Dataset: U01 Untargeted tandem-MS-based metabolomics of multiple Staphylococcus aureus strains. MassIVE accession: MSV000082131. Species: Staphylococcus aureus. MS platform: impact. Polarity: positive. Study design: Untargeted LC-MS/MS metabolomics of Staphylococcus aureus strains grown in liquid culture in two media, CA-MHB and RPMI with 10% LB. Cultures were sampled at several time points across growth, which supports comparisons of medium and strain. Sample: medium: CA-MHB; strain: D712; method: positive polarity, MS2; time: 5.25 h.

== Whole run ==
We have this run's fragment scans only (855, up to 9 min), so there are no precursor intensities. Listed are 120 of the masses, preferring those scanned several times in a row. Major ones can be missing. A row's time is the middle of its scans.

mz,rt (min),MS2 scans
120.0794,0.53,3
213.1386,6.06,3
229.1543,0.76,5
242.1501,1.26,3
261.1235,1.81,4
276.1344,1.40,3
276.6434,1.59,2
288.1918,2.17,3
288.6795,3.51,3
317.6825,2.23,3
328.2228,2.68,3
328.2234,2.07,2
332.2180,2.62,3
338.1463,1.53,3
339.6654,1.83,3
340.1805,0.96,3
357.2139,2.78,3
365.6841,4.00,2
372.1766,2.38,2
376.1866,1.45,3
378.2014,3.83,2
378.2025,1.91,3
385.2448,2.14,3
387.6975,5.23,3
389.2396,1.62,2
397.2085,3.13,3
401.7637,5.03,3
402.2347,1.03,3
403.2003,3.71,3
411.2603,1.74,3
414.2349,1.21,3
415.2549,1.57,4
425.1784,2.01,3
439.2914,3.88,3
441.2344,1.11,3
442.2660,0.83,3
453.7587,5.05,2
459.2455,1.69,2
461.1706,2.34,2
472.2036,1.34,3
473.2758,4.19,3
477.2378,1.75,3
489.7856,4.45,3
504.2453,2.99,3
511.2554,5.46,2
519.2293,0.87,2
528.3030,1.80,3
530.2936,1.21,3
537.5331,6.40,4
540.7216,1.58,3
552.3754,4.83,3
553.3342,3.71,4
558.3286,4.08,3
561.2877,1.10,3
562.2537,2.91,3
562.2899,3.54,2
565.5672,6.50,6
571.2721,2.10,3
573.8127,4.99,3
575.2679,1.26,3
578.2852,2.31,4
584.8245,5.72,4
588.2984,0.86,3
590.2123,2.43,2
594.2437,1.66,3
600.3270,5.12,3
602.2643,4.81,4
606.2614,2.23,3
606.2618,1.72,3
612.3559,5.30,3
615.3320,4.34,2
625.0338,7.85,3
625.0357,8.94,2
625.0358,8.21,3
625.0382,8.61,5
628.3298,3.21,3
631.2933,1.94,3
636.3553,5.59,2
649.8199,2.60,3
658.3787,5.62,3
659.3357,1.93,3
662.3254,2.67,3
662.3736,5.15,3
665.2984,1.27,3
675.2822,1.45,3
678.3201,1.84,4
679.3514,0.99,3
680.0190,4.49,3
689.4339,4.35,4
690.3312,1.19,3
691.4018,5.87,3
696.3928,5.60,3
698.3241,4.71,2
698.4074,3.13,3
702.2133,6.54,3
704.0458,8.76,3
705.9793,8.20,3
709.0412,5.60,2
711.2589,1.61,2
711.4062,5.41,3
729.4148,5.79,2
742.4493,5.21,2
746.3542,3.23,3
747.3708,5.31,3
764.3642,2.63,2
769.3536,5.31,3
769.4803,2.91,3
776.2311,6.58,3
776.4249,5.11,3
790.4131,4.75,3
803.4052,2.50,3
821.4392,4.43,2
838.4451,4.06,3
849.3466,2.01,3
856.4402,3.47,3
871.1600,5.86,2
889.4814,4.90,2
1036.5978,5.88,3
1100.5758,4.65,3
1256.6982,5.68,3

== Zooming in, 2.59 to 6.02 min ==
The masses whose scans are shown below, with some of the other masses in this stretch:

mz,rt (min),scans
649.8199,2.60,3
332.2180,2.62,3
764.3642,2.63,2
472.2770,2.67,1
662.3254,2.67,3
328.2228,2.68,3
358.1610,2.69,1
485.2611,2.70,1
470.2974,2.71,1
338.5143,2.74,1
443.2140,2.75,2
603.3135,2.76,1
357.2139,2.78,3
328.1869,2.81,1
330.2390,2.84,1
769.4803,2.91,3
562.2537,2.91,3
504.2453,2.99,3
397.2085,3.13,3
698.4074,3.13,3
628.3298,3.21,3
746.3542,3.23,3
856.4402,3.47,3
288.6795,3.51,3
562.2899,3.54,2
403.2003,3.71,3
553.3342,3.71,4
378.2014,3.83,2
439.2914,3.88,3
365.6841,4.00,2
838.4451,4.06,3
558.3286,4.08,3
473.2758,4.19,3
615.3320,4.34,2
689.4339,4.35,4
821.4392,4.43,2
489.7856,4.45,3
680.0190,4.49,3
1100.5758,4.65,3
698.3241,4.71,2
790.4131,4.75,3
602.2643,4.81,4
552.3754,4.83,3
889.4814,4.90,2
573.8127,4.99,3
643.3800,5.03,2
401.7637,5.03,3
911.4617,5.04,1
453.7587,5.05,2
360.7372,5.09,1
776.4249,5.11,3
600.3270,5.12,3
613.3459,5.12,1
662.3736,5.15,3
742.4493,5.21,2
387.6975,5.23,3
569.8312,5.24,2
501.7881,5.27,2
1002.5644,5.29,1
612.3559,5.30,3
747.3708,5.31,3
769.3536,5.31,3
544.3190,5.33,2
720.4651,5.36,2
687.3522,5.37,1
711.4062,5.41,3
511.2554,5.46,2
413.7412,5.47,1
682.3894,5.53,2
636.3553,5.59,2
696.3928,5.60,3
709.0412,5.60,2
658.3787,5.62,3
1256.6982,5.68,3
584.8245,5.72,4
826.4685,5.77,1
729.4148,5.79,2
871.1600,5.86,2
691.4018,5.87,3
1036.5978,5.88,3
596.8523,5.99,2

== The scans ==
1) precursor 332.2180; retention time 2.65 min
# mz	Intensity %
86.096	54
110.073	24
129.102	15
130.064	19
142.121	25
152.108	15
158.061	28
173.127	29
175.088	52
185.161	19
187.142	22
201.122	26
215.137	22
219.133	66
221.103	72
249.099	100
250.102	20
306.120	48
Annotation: Ion C15H30N3O5+, likely [M+H]+ of C15H29N3O5; structure open. Likely class: Polypeptides.

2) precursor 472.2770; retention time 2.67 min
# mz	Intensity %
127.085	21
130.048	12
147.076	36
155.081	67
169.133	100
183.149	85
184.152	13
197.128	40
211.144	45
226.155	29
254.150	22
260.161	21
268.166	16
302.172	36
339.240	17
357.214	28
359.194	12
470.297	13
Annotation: Ion C21H38N5O7+, likely [M+H]+ of C21H37N5O7; structure open. Likely class: Polypeptides.

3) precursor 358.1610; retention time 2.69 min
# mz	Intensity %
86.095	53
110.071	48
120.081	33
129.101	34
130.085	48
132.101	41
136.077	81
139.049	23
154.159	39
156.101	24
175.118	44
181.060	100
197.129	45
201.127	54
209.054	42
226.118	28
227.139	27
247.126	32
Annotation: Precursor loses C5H8O4 to 226.118. Best ion formula, uncertain: C15H24N3O7+. A better scan would help confirm this.

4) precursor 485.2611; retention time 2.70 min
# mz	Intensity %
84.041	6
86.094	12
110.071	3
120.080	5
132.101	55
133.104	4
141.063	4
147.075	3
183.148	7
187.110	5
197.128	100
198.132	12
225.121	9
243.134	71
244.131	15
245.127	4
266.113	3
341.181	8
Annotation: The ion is C22H37N4O8+. A better scan would help confirm this.

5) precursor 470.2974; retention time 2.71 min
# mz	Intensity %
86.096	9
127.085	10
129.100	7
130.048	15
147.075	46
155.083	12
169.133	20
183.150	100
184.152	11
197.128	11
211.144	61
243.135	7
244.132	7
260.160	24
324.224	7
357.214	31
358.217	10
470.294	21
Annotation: Ion C22H40N5O6+, likely [M+H]+ of C22H39N5O6; structure open. Likely class: Polypeptides.

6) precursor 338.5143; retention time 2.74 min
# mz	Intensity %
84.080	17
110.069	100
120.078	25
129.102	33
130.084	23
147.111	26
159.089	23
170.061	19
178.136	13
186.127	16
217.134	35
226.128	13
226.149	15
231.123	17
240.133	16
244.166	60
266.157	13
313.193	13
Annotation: Small ions: 84.080 C5H10N+. No confident formula. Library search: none.

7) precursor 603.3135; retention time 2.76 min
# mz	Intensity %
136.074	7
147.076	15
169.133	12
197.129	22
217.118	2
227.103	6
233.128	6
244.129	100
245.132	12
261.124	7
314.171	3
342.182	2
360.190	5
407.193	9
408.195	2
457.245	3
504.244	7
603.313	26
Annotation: [M+H]+ of C29H42N6O8; probably CC(C)C(N)C(=O)N1CCCC1C(=O)NC(Cc1ccc(O)cc1)C(=O)N1CCCC1C(=O)NC(CCC(N)=O)C(=O)O or a near isomer. Likely class: Polypeptides.

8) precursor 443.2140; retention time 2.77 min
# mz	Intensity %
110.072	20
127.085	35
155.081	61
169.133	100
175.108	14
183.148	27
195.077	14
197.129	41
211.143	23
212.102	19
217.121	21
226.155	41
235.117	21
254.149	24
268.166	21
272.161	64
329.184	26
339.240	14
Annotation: Ion C19H31N4O8+, likely [M+H-H2O]+ of C19H32N4O9; structure open. A better scan would help confirm this.

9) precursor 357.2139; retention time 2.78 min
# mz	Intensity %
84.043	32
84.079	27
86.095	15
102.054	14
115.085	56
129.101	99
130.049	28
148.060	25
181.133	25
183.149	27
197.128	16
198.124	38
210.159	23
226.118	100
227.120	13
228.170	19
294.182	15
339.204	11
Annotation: Precursor loses H2O to 339.204, C5H7NO3 to 228.170. Ion C16H29N4O5+, likely [M+H]+ of C16H28N4O5; structure open.
Candidates for C16H28N4O5 [M+H]+, with the chance of each:
  0.16 Pro-Gln-Ile, CCC(C)C(NC(=O)C(CCC(N)=O)NC(=O)C1CCCN1)C(=O)O
  0.84 none of these

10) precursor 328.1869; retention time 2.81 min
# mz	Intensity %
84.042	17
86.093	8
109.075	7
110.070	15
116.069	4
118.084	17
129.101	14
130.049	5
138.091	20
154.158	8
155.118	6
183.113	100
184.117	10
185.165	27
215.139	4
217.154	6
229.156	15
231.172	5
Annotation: Best ion formula, uncertain: C15H26N3O5+.

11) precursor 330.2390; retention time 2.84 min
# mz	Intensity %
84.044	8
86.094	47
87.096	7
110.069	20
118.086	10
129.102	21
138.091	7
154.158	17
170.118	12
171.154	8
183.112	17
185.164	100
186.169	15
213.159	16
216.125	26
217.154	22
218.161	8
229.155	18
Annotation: Ion C16H32N3O4+, likely [M+H]+ of C16H31N3O4; structure open. A better scan would help confirm this.
Candidates for C16H31N3O4 [M+H]+, with the chance of each:
  0.18 Ile-Val-Val, CCC(C)C(N)C(=O)NC(C(=O)NC(C(=O)O)C(C)C)C(C)C
  0.16 Leu-Val-Val, CC(C)CC(N)C(=O)NC(C(=O)NC(C(=O)O)C(C)C)C(C)C
  0.66 none of these

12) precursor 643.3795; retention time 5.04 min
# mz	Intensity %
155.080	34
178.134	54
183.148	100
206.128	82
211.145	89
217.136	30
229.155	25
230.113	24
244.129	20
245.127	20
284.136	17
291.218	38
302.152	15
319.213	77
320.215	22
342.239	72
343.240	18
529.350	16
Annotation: Ion C33H51N6O7+, likely [M+H]+ of C33H50N6O7; structure open. Likely class: Polypeptides.
Candidates for C33H50N6O7 [M+H]+, with the chance of each:
  0.09 CCC(C)C(NC(=O)C(NC(=O)C1CCCN1C(=O)C(Cc1ccccc1)NC(=O)C1CCCN1C(=O)CN)C(C)CC)C(=O)O
  0.03 CCC(C)C(NC(=O)C1CCCN1C(=O)C(Cc1ccccc1)NC(=O)C1CCCN1C(=O)CN)C(=O)NC(CC(C)C)C(=O)O
  0.88 none of these

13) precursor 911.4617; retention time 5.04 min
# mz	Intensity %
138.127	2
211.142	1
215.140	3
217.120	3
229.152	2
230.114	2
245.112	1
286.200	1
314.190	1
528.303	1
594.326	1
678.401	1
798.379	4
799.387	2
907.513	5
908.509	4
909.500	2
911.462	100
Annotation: Ion C46H64N8NaO10+, likely [M+Na]+ of C46H64N8O10; structure open. Likely class: Carboxylic acids and derivatives. This ion alone may not settle the call.

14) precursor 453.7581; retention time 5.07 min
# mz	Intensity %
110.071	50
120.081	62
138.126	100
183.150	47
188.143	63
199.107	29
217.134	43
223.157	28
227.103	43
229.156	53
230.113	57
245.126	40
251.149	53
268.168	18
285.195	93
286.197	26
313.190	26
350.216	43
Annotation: Small ions: 120.081 C8H10N+. No confident formula. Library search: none.

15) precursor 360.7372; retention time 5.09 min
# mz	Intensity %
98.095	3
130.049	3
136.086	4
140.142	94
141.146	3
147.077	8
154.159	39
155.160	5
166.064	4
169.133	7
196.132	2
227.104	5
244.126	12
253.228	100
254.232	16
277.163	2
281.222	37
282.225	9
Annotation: Small ions: 154.159 C10H20N+, 140.142 C9H18N+. No confident formula. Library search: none.

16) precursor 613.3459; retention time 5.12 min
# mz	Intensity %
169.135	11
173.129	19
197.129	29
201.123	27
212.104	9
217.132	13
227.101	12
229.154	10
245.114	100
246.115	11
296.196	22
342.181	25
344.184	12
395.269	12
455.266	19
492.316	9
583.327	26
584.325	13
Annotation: Best ion formula, uncertain: C29H49N4O10+.

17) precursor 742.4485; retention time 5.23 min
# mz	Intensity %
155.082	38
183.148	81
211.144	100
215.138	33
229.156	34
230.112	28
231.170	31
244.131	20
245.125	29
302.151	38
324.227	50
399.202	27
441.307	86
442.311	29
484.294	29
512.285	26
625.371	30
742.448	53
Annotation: Tentatively CCC(C)C(NC(=O)C(NC(=O)C1CCCN1C(=O)C(Cc1ccccc1)NC(=O)C1CCCN1C(=O)CN)C(C)CC)C(=O)NC(C(=O)O)C(C)C or a related isomer (C38H59N7O8, [M+H]+). Likely class: Polypeptides.
Candidates for C38H59N7O8 [M+H]+, with the chance of each:
  0.42 CCC(C)C(NC(=O)C(NC(=O)C1CCCN1C(=O)C(Cc1ccccc1)NC(=O)C1CCCN1C(=O)CN)C(C)CC)C(=O)NC(C(=O)O)C(C)C
  0.12 CCC(C)C(NC(=O)C1CCCN1C(=O)C(Cc1ccccc1)NC(=O)C1CCCN1C(=O)CN)C(=O)NC(CC(C)C)C(=O)NC(C(=O)O)C(C)C
  0.46 none of these

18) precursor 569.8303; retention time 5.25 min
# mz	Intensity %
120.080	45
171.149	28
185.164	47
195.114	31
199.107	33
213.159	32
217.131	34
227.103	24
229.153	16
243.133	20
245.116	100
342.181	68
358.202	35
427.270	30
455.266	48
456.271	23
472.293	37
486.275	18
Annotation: No confident formula. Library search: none.

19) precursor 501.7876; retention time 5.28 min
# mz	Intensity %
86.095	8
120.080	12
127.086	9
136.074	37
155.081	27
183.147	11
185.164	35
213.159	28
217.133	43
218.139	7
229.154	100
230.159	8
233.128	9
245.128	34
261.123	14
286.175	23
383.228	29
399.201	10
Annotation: Small ions: 120.080 C8H10N+, 86.095 C5H12N+. No confident formula. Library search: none.

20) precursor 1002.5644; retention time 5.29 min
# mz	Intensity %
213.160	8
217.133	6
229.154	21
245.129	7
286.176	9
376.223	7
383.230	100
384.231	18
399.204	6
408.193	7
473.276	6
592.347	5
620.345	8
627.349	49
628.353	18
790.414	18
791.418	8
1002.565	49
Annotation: Ion C52H76N9O11+, likely [M+H]+ of C52H75N9O11; structure open.

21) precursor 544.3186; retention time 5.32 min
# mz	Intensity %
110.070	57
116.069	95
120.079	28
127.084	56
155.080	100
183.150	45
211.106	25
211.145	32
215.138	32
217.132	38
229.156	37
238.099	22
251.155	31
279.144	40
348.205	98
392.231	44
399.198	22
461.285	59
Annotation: Small ions: 116.069 C5H10NO2+. No confident formula. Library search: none.

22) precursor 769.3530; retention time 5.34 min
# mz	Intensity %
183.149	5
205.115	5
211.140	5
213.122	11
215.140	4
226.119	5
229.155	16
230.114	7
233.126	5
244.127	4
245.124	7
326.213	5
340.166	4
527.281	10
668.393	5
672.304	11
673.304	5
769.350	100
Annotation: Ion C39H50N6NaO9+, likely [M+Na]+ of C39H50N6O9; structure open. This ion alone may not settle the call.

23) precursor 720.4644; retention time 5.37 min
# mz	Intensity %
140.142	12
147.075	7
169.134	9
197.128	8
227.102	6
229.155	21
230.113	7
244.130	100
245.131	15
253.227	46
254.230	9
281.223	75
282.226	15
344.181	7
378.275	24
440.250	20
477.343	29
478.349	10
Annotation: Small ions: 147.075 C5H11N2O3+, 140.142 C9H18N+. No confident formula. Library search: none.

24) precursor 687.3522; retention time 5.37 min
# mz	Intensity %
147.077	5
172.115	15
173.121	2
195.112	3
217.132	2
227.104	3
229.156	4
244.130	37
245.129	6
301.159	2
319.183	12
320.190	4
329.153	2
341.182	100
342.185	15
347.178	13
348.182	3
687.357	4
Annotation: Best ion formula, uncertain: C34H51N6O7S+.

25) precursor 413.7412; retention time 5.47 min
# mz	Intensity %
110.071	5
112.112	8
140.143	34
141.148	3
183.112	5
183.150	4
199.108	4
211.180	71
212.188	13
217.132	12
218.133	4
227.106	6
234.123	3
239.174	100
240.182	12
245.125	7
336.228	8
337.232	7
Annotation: Small ions: 140.143 C9H18N+, 112.112 C7H14N+. No confident formula. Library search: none.

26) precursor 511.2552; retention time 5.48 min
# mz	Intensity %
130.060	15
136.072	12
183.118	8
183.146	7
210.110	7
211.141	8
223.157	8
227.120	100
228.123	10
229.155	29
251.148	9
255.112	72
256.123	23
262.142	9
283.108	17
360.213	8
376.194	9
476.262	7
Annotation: Ion C27H35N4O6+, likely [M+H]+ of C27H34N4O6; structure open. A better scan would help confirm this.

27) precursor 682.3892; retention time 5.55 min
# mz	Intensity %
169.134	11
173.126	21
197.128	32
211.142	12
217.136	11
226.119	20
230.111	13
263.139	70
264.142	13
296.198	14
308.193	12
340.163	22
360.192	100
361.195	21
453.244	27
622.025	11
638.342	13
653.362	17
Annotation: Small ions: 169.134 C9H17N2O+. No confident formula. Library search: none.

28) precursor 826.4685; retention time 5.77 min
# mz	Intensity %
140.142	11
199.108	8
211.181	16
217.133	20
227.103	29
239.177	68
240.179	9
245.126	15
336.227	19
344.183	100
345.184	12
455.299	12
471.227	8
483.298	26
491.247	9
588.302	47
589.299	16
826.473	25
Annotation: Ion C42H64N7O10+, likely [M+H]+ of C42H63N7O10; structure open. Likely class: Carboxylic acids and derivatives.

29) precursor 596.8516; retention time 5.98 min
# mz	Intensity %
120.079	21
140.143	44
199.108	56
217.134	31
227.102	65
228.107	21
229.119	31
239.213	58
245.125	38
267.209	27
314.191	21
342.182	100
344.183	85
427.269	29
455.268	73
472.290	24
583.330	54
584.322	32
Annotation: Small ions: 140.143 C9H18N+. No confident formula. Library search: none.

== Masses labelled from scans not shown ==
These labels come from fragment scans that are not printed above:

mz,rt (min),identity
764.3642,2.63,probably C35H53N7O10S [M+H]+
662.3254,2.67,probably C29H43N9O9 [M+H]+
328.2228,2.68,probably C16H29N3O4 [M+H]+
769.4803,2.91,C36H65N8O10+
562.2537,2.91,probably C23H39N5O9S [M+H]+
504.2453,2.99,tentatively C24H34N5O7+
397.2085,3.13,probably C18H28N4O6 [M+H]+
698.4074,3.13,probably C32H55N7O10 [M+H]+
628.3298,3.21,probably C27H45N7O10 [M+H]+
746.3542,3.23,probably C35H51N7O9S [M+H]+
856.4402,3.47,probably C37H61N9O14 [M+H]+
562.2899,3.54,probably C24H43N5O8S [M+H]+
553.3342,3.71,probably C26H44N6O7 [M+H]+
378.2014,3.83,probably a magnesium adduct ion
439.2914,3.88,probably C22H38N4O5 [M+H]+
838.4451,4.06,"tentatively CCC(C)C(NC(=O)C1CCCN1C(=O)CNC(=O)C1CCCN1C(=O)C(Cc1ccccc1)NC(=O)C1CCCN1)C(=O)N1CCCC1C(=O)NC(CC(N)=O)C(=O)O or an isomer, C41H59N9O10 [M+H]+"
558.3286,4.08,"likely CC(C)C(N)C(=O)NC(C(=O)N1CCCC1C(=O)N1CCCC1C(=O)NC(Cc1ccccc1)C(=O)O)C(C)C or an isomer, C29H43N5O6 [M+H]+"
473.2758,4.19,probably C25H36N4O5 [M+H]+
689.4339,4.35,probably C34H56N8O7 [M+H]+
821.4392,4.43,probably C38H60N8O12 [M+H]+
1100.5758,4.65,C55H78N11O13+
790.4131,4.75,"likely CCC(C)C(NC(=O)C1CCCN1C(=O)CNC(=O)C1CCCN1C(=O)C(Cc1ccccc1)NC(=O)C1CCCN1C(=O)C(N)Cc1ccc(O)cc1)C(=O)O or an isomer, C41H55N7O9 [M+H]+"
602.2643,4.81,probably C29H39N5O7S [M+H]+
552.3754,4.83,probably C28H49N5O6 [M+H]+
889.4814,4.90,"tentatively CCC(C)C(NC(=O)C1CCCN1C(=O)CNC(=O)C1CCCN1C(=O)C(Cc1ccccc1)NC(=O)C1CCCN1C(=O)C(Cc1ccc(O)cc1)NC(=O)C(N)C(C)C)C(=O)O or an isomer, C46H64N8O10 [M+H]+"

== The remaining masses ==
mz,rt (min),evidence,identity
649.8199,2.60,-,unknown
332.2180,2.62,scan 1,probably C15H29N3O5 [M+H]+
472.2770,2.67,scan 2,probably C21H37N5O7 [M+H]+
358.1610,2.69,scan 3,tentatively C15H24N3O7+
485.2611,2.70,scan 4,probably C22H37N4O8+
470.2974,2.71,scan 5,probably C22H39N5O6 [M+H]+
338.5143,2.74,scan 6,unknown
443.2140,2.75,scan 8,probably C19H32N4O9 [M+H-H2O]+
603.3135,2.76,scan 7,"likely CC(C)C(N)C(=O)N1CCCC1C(=O)NC(Cc1ccc(O)cc1)C(=O)N1CCCC1C(=O)NC(CCC(N)=O)C(=O)O or an isomer, C29H42N6O8 [M+H]+"
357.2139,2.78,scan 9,probably C16H28N4O5 [M+H]+
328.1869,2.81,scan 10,tentatively C15H26N3O5+
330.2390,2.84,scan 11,probably C16H31N3O4 [M+H]+
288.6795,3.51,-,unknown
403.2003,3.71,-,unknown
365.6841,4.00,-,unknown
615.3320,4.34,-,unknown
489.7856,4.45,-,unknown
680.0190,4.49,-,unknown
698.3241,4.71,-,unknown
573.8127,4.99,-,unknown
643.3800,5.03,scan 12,probably C33H50N6O7 [M+H]+
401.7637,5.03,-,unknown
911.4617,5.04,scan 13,probably C46H64N8O10 [M+Na]+
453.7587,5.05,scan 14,unknown
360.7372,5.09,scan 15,unknown
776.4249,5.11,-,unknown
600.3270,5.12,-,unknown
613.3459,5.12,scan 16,tentatively C29H49N4O10+
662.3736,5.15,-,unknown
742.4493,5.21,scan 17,"tentatively CCC(C)C(NC(=O)C(NC(=O)C1CCCN1C(=O)C(Cc1ccccc1)NC(=O)C1CCCN1C(=O)CN)C(C)CC)C(=O)NC(C(=O)O)C(C)C or an isomer, C38H59N7O8 [M+H]+"
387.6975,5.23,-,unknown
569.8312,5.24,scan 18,unknown
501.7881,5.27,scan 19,unknown
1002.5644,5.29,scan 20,probably C52H75N9O11 [M+H]+
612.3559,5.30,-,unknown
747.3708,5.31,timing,probably [M+H]+ of the molecule that gives 769.3536 (C39H50N6O9)
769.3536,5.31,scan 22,probably C39H50N6O9 [M+Na]+
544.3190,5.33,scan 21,unknown
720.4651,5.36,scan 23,unknown
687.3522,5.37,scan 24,tentatively C34H51N6O7S+
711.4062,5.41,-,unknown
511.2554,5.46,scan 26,probably C27H34N4O6 [M+H]+
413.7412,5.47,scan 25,unknown
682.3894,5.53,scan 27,unknown
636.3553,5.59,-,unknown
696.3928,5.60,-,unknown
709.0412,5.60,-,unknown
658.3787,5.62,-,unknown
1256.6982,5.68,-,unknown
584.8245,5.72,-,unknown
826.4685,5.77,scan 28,probably C42H63N7O10 [M+H]+
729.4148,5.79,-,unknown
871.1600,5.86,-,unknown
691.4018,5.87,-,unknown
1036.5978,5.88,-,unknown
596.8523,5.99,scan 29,unknown

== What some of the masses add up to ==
- At 5.31 min, 2 masses probably come from one molecule, C39H50N6O9: 769.3536 [M+Na]+ and 747.3708 [M+H]+.